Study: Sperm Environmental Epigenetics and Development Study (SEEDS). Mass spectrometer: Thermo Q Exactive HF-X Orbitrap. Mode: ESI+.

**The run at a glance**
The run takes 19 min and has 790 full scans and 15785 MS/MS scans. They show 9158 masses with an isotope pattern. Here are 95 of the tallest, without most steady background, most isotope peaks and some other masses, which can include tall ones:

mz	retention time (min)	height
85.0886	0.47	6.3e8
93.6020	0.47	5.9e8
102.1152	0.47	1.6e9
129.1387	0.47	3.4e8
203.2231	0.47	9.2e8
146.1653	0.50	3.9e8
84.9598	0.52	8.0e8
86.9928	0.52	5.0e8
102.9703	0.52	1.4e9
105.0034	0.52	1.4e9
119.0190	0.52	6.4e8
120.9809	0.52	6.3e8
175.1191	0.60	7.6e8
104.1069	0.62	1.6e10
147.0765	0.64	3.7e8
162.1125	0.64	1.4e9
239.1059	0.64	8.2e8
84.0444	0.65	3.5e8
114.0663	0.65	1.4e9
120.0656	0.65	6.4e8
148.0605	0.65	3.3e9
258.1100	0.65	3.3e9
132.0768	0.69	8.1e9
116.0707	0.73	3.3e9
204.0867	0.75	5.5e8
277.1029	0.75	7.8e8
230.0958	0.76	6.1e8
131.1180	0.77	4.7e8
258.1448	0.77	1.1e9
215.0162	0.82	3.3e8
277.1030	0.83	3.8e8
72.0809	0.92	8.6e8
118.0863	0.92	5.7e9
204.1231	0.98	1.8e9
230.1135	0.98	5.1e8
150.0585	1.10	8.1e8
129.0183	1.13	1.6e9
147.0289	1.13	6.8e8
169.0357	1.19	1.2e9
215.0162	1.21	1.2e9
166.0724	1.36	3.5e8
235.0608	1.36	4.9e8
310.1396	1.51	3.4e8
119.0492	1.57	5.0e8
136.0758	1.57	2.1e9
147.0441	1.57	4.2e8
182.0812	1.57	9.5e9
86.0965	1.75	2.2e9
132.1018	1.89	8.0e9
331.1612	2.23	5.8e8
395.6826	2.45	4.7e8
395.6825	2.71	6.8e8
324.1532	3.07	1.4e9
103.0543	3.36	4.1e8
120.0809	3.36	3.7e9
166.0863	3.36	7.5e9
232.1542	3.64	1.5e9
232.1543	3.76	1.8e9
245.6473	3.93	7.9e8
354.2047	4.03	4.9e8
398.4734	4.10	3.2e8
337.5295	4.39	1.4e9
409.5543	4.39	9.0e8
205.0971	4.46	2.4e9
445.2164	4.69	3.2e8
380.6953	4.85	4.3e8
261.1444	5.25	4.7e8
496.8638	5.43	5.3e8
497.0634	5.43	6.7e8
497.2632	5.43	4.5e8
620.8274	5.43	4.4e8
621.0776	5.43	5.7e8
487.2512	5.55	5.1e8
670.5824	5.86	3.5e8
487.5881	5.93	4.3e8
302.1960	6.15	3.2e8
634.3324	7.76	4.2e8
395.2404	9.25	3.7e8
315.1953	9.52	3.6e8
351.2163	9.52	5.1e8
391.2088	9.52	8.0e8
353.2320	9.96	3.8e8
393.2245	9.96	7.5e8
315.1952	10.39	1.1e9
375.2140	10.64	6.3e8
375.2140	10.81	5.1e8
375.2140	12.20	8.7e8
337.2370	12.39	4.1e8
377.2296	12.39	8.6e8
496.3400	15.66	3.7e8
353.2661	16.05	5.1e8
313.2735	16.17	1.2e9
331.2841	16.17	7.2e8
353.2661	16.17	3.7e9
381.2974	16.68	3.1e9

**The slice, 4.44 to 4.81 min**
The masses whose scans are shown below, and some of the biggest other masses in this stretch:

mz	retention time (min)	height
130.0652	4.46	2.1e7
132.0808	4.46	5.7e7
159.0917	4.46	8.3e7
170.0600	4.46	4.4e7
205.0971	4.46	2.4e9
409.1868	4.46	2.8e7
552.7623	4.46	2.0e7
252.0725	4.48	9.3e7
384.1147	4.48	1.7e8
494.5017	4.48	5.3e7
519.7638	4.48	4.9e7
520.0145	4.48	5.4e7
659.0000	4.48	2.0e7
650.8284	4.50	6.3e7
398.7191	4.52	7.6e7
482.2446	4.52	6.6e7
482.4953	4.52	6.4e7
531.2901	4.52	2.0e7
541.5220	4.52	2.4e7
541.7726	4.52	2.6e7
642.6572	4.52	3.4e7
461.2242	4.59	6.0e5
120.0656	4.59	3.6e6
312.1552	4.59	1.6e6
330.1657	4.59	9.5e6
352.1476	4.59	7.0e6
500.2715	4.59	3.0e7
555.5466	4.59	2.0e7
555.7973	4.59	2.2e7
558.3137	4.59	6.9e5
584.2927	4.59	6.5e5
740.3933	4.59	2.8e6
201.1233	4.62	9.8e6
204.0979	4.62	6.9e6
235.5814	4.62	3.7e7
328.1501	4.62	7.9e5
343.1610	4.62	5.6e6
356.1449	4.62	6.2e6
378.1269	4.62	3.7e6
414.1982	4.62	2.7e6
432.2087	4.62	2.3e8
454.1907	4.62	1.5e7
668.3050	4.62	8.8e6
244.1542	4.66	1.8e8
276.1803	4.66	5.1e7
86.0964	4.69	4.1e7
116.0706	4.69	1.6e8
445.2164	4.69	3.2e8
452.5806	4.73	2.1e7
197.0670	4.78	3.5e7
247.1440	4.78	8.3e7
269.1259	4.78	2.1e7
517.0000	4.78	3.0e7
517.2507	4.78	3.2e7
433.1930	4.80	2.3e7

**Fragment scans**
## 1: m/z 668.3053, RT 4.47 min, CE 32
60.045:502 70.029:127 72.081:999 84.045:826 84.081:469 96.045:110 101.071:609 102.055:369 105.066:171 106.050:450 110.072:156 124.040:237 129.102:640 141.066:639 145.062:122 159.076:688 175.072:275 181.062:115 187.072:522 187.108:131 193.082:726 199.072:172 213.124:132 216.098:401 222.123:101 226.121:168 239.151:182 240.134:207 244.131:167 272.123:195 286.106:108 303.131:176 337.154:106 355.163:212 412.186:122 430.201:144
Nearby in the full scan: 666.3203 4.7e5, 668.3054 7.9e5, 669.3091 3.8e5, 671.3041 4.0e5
Ranked ion formulas (unconfirmed): C35H43N5NaO7+ 0.11. Fragments with one fitting formula: 159.076 C6H11N2O3+, 141.066 C6H9N2O2+, 129.102 C6H13N2O+, 84.045 C4H6NO+, 72.081 C4H10N+. Possible markers: 84.045 (glutamate or glutamine fragment).

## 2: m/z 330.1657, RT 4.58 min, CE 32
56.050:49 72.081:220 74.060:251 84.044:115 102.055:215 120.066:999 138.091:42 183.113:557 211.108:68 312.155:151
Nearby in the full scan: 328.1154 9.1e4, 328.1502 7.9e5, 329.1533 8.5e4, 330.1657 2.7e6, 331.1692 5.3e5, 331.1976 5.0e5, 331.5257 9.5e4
Fragments: 183.113 C9H15N2O2+, 120.066 C4H10NO3+, 74.060 C3H8NO+, 72.081 C4H10N+. The ion is C14H24N3O6+. Estimated probability 1.00.

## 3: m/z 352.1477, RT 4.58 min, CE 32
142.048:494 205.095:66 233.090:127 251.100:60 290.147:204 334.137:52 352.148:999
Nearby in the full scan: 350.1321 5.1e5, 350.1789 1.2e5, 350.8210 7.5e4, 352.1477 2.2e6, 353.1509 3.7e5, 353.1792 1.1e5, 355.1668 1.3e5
Appears at about the same time as scan 2, and together they fit one molecule, C14H23N3O6, as [M+H]+ there and [M+Na]+ here. The ion is then C14H23N3NaO6+.

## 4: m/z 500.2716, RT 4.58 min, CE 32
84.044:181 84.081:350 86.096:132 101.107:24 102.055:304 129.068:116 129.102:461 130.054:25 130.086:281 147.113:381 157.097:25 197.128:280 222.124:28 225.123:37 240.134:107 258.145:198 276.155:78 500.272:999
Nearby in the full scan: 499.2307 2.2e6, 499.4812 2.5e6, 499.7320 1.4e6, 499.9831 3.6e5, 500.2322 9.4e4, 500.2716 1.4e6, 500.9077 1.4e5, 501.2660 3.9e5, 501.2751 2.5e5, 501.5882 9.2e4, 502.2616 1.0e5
Fragment formulas: 197.128 C10H17N2O2+, 147.113 C6H15N2O2+, 130.086 C6H12NO2+, 129.102 C6H13N2O+, 102.055 C4H8NO2+, 84.081 C5H10N+. Ion C22H38N5O8+, likely [M+H]+ of C22H37N5O8; structure open. Estimated probability 0.98. Likely class: Polypeptides.

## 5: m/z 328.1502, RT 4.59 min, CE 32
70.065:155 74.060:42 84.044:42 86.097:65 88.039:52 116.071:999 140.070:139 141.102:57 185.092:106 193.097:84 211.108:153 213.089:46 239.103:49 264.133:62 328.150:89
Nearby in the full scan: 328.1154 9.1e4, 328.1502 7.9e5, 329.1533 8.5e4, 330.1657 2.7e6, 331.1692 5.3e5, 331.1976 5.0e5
Assigned ions: 116.071 C5H10NO2+, 70.065 C4H8N+. Ion C14H22N3O6+, likely [M+H]+ of C14H21N3O6; structure open. Estimated probability 0.88.
Candidates, with the chance of each:
  CC(O)C(NC(=O)C1CCC(=O)N1)C(=O)N1CCCC1C(=O)O as [M+H]+ (in silico) (0.16)
  Glu-Thr-Pro, CC(O)C(NC(=O)C(N)CCC(=O)O)C(=O)N1CCCC1C(=O)O as [M+H-H2O]+ (0.05)
  none of these (0.79)

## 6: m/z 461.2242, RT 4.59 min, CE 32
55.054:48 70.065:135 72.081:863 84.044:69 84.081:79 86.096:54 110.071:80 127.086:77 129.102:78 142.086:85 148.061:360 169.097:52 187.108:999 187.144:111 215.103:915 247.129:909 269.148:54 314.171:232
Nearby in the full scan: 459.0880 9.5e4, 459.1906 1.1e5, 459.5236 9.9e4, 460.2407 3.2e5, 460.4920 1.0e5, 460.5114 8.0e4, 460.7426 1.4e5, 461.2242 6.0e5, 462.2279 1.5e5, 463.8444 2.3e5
Fragment formulas: 314.171 C14H24N3O5+, 247.129 C10H19N2O5+, 215.103 C9H15N2O4+, 187.108 C8H15N2O3+, 148.061 C5H10NO4+, 72.081 C4H10N+. Ion C19H33N4O9+, likely [M+H]+ of C19H32N4O9; structure open. Estimated probability 1.00. Likely class: Polypeptides.

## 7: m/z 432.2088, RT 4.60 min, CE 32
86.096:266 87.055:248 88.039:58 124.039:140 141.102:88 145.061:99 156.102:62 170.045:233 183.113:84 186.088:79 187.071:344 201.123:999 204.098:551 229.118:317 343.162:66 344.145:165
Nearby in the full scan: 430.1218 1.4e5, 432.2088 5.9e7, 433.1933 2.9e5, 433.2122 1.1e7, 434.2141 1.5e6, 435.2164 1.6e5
Peaks explained: 204.098 C7H14N3O4+, 201.123 C9H17N2O3+. Ion C17H30N5O8+, likely [M+H]+ of C17H29N5O8; structure open. Estimated probability 1.00.

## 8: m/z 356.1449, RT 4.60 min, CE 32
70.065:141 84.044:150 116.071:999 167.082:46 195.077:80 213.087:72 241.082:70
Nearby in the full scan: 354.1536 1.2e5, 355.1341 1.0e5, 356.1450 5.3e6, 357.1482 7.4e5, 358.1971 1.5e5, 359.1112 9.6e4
Assigned ions: 116.071 C5H10NO2+, 84.044 C4H6NO+. Ion C15H22N3O7+, likely [M+H]+ of C15H21N3O7; structure open. Estimated probability 0.73.
Candidates, with the chance of each:
  Glu-Glu-Pro, NC(CCC(=O)O)C(=O)NC(CCC(=O)O)C(=O)N1CCCC1C(=O)O as [M+H-H2O]+ (0.18)
  O=C(O)CCC(NC(=O)C1CCC(=O)N1)C(=O)N1CCCC1C(=O)O as [M+H]+ (in silico) (0.13)
  none of these (0.69)

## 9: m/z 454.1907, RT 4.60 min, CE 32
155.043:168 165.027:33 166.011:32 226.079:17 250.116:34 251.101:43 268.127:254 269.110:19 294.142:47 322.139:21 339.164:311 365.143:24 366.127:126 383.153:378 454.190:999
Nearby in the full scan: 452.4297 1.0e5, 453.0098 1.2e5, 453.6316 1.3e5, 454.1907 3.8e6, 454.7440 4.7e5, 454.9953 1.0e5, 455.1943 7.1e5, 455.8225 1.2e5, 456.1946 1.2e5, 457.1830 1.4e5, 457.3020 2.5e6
Appears at about the same time as scan 7, and the two masses fit one molecule, C17H29N5O8, as [M+H]+ there and [M+Na]+ here. That would make the ion C17H29N5NaO8+.

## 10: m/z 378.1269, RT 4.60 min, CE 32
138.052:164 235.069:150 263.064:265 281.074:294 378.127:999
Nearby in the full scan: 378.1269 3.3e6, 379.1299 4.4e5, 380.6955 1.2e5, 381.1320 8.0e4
Comes out with scan 8, and the two masses fit one molecule, C15H21N3O7, as [M+H]+ there and [M+Na]+ here. So this ion is probably C15H21N3NaO7+.
Candidates for C15H21N3O7 [M+Na]+, with the chance of each:
  O=C(O)CCC(NC(=O)C1CCC(=O)N1)C(=O)N1CCCC1C(=O)O (in silico) (0.20)
  none of these (0.80)

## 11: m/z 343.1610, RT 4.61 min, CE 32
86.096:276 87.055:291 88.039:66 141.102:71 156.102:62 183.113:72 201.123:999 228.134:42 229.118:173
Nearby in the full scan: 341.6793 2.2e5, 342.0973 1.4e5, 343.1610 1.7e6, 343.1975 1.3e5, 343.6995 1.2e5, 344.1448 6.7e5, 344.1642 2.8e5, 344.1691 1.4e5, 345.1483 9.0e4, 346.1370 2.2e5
Assigned product ions: 229.118 C10H17N2O4+, 201.123 C9H17N2O3+, 183.113 C9H15N2O2+, 141.102 C7H13N2O+, 87.055 C3H7N2O+, 86.096 C5H12N+. Ion formula probably C14H23N4O6+. Estimated probability 0.81.

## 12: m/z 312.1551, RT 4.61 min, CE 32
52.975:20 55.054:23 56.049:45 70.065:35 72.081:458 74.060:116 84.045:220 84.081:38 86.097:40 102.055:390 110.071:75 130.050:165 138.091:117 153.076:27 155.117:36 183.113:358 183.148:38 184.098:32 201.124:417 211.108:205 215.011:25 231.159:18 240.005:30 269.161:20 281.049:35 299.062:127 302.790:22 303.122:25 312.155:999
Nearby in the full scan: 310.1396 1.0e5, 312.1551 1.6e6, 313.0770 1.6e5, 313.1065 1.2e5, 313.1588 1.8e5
Comes out with scan 2, and the two masses fit one molecule, C14H23N3O6, as [M+H]+ there and [M+H-H2O]+ here. So this ion is probably C14H22N3O5+.
Candidates for C14H25N3O7 [M+H-2H2O]+, with the chance of each:
  Glu-Val-Thr, CC(C)C(NC(=O)C(N)CCC(=O)O)C(=O)NC(C(=O)O)C(C)O (0.10)
  none of these (0.90)

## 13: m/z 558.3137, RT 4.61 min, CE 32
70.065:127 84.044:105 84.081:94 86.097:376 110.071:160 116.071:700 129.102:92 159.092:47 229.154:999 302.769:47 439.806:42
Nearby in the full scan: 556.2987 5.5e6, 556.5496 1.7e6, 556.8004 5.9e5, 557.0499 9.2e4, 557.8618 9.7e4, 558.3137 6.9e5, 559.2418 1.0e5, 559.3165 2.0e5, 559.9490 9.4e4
Peaks explained: 229.154 C11H21N2O3+, 116.071 C5H10NO2+. Tentatively CCC(C)C(NC(=O)C(CC(=O)O)NC(=O)C(CC(C)C)NC(=O)C1CCCN1C(=O)C(N)C(C)O)C(=O)O or a related isomer (C25H43N5O9, [M+H]+). Estimated probability 0.52.

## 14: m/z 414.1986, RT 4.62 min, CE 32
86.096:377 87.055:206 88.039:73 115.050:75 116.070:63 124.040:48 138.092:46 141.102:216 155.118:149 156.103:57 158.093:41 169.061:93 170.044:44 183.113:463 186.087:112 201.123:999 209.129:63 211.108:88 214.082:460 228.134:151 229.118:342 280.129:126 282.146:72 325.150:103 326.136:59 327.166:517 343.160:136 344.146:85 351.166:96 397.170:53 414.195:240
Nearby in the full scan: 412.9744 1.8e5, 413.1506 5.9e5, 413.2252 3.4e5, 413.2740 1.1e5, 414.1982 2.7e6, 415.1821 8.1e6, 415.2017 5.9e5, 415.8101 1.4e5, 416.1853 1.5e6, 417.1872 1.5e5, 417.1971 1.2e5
Fragments: 327.166 C14H23N4O5+, 201.123 C9H17N2O3+. The ion is C17H28N5O7+. Estimated probability 0.95.

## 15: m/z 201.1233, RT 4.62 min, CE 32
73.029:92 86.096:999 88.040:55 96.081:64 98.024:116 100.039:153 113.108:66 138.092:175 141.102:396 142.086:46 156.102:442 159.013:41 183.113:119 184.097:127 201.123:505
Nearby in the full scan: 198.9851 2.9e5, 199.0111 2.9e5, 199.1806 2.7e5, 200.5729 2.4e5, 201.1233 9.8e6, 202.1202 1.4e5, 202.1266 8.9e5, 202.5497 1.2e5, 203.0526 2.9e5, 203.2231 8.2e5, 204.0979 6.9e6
Comes out with scan 7, whose fragments include this mass, so it may be a piece broken off in the ion source. From this scan alone: Assigned product ions: 156.102 C8H14NO2+, 141.102 C7H13N2O+, 138.092 C8H12NO+, 86.096 C5H12N+. Ion formula probably C9H17N2O3+. Estimated probability 0.89.

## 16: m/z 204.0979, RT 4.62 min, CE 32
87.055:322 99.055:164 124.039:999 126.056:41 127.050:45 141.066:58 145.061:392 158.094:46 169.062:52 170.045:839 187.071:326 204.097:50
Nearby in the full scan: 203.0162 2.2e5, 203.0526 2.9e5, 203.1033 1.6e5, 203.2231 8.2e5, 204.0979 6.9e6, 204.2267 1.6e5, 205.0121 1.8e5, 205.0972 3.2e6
Appears at about the same time as scan 7, which has this ion among its fragments, so it may be a piece formed before the scan. Going by this scan only: Peaks explained: 187.071 C7H11N2O4+, 145.061 C5H9N2O3+, 124.039 C6H6NO2+. The ion is C7H14N3O4+. Estimated probability 1.00.

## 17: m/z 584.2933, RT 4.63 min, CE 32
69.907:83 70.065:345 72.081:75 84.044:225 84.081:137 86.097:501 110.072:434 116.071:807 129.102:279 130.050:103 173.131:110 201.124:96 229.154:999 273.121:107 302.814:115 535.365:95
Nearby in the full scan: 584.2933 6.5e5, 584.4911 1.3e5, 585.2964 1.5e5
Assigned ions: 229.154 C11H21N2O3+, 116.071 C5H10NO2+, 110.072 C5H8N3+, 86.097 C5H12N+. Ion formula probably C26H42N5O10+. Estimated probability 0.51.
Candidates for C26H41N5O10 [M+H]+, with the chance of each:
  COC(=O)CNC(=O)CNC(=O)C(CC(C)C)NC(=O)C1OC1C(=O)NC(CC(C)C)C(=O)N1CCCC1C(=O)O (0.15)
  none of these (0.85)

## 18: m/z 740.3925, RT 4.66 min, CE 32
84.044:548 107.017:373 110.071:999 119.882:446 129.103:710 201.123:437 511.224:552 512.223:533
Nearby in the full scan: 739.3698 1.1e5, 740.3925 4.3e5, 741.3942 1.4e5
Fragment formulas: 129.103 C6H13N2O+, 110.071 C5H8N3+. Best formula C41H50FN7O5 as [M+H]+; not identified further.

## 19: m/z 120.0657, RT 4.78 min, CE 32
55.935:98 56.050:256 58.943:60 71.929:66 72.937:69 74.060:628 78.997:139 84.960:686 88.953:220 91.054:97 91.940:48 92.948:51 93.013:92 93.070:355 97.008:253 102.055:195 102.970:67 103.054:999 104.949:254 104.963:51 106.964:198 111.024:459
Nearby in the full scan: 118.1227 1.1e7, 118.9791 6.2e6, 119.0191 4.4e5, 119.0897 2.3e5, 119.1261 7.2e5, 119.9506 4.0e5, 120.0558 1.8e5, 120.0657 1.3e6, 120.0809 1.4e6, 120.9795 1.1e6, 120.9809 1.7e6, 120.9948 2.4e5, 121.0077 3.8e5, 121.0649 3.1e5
Ion formula probably C4H10NO3+. This ion alone may not settle the call. The spectrum may be mixed.

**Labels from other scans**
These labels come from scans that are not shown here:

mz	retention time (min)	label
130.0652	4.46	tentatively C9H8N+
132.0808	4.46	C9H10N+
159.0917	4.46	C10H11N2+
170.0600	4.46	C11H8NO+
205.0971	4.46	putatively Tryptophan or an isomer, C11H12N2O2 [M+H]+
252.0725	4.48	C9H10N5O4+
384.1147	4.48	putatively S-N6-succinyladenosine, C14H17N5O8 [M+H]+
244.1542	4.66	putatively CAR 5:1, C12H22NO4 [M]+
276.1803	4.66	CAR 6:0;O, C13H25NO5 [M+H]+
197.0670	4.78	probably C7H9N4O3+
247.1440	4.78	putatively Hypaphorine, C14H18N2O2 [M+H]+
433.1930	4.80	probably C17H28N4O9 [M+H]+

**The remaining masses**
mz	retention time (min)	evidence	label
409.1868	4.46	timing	probably [2M+H]+ of the molecule that gives 205.0971 (putatively Tryptophan or an isomer)
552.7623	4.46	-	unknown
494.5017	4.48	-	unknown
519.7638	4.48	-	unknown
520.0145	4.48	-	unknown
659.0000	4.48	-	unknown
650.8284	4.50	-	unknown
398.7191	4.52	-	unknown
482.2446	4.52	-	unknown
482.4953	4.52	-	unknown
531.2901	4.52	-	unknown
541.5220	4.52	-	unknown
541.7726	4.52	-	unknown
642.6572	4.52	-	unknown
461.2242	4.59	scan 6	probably C19H32N4O9 [M+H]+
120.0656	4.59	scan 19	tentatively C4H10NO3+ (the spectrum may be mixed)
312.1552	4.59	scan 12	C14H22N3O5+
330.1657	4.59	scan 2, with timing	probably [M+H]+ of the molecule that gives 352.1476 (C14H23N3O6)
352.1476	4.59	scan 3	probably C14H23N3O6 [M+Na]+
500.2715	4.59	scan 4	probably C22H37N5O8 [M+H]+
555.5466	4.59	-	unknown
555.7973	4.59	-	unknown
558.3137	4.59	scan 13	tentatively CCC(C)C(NC(=O)C(CC(=O)O)NC(=O)C(CC(C)C)NC(=O)C1CCCN1C(=O)C(N)C(C)O)C(=O)O or an isomer, C25H43N5O9 [M+H]+
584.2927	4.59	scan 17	tentatively C26H42N5O10+
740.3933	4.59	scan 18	probably C41H50FN7O5 [M+H]+
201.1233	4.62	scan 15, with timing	C9H17N2O3+, probably an in-source fragment of the molecule that gives 432.2087 (C17H29N5O8)
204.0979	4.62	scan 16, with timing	C7H14N3O4+, probably an in-source fragment of the molecule that gives 432.2087 (C17H29N5O8)
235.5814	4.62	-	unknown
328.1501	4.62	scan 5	probably C14H21N3O6 [M+H]+
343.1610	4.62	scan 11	tentatively C14H23N4O6+
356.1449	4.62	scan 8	probably C15H21N3O7 [M+H]+
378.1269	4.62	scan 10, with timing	probably [M+Na]+ of the molecule that gives 356.1449 (C15H21N3O7)
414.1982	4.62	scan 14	C17H28N5O7+
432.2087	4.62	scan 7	probably C17H29N5O8 [M+H]+
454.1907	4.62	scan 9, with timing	probably [M+Na]+ of the molecule that gives 432.2087 (C17H29N5O8)
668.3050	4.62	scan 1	unknown
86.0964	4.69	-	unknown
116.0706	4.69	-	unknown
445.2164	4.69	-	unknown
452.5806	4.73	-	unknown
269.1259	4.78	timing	probably [M+Na]+ of the molecule that gives 247.1440 (putatively Hypaphorine)
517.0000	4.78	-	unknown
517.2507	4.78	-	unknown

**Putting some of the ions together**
- At 4.46 min, 2 masses probably come from one molecule, putatively Tryptophan or an isomer (C11H12N2O2): 205.0971 [M+H]+ and 409.1868 [2M+H]+.
- At 4.59 min, 2 masses probably come from one molecule, C14H23N3O6: 352.1476 [M+Na]+ and 330.1657 [M+H]+.
- At 4.62 min, 4 masses probably come from one molecule, C17H29N5O8: 432.2087 [M+H]+, 454.1907 [M+Na]+, 201.1233 fragment and 204.0979 fragment.
- At 4.62 min, 2 masses probably come from one molecule, C15H21N3O7: 356.1449 [M+H]+ and 378.1269 [M+Na]+.
- At 4.78 min, 2 masses probably come from one molecule, putatively Hypaphorine (C14H18N2O2): 247.1440 [M+H]+ and 269.1259 [M+Na]+.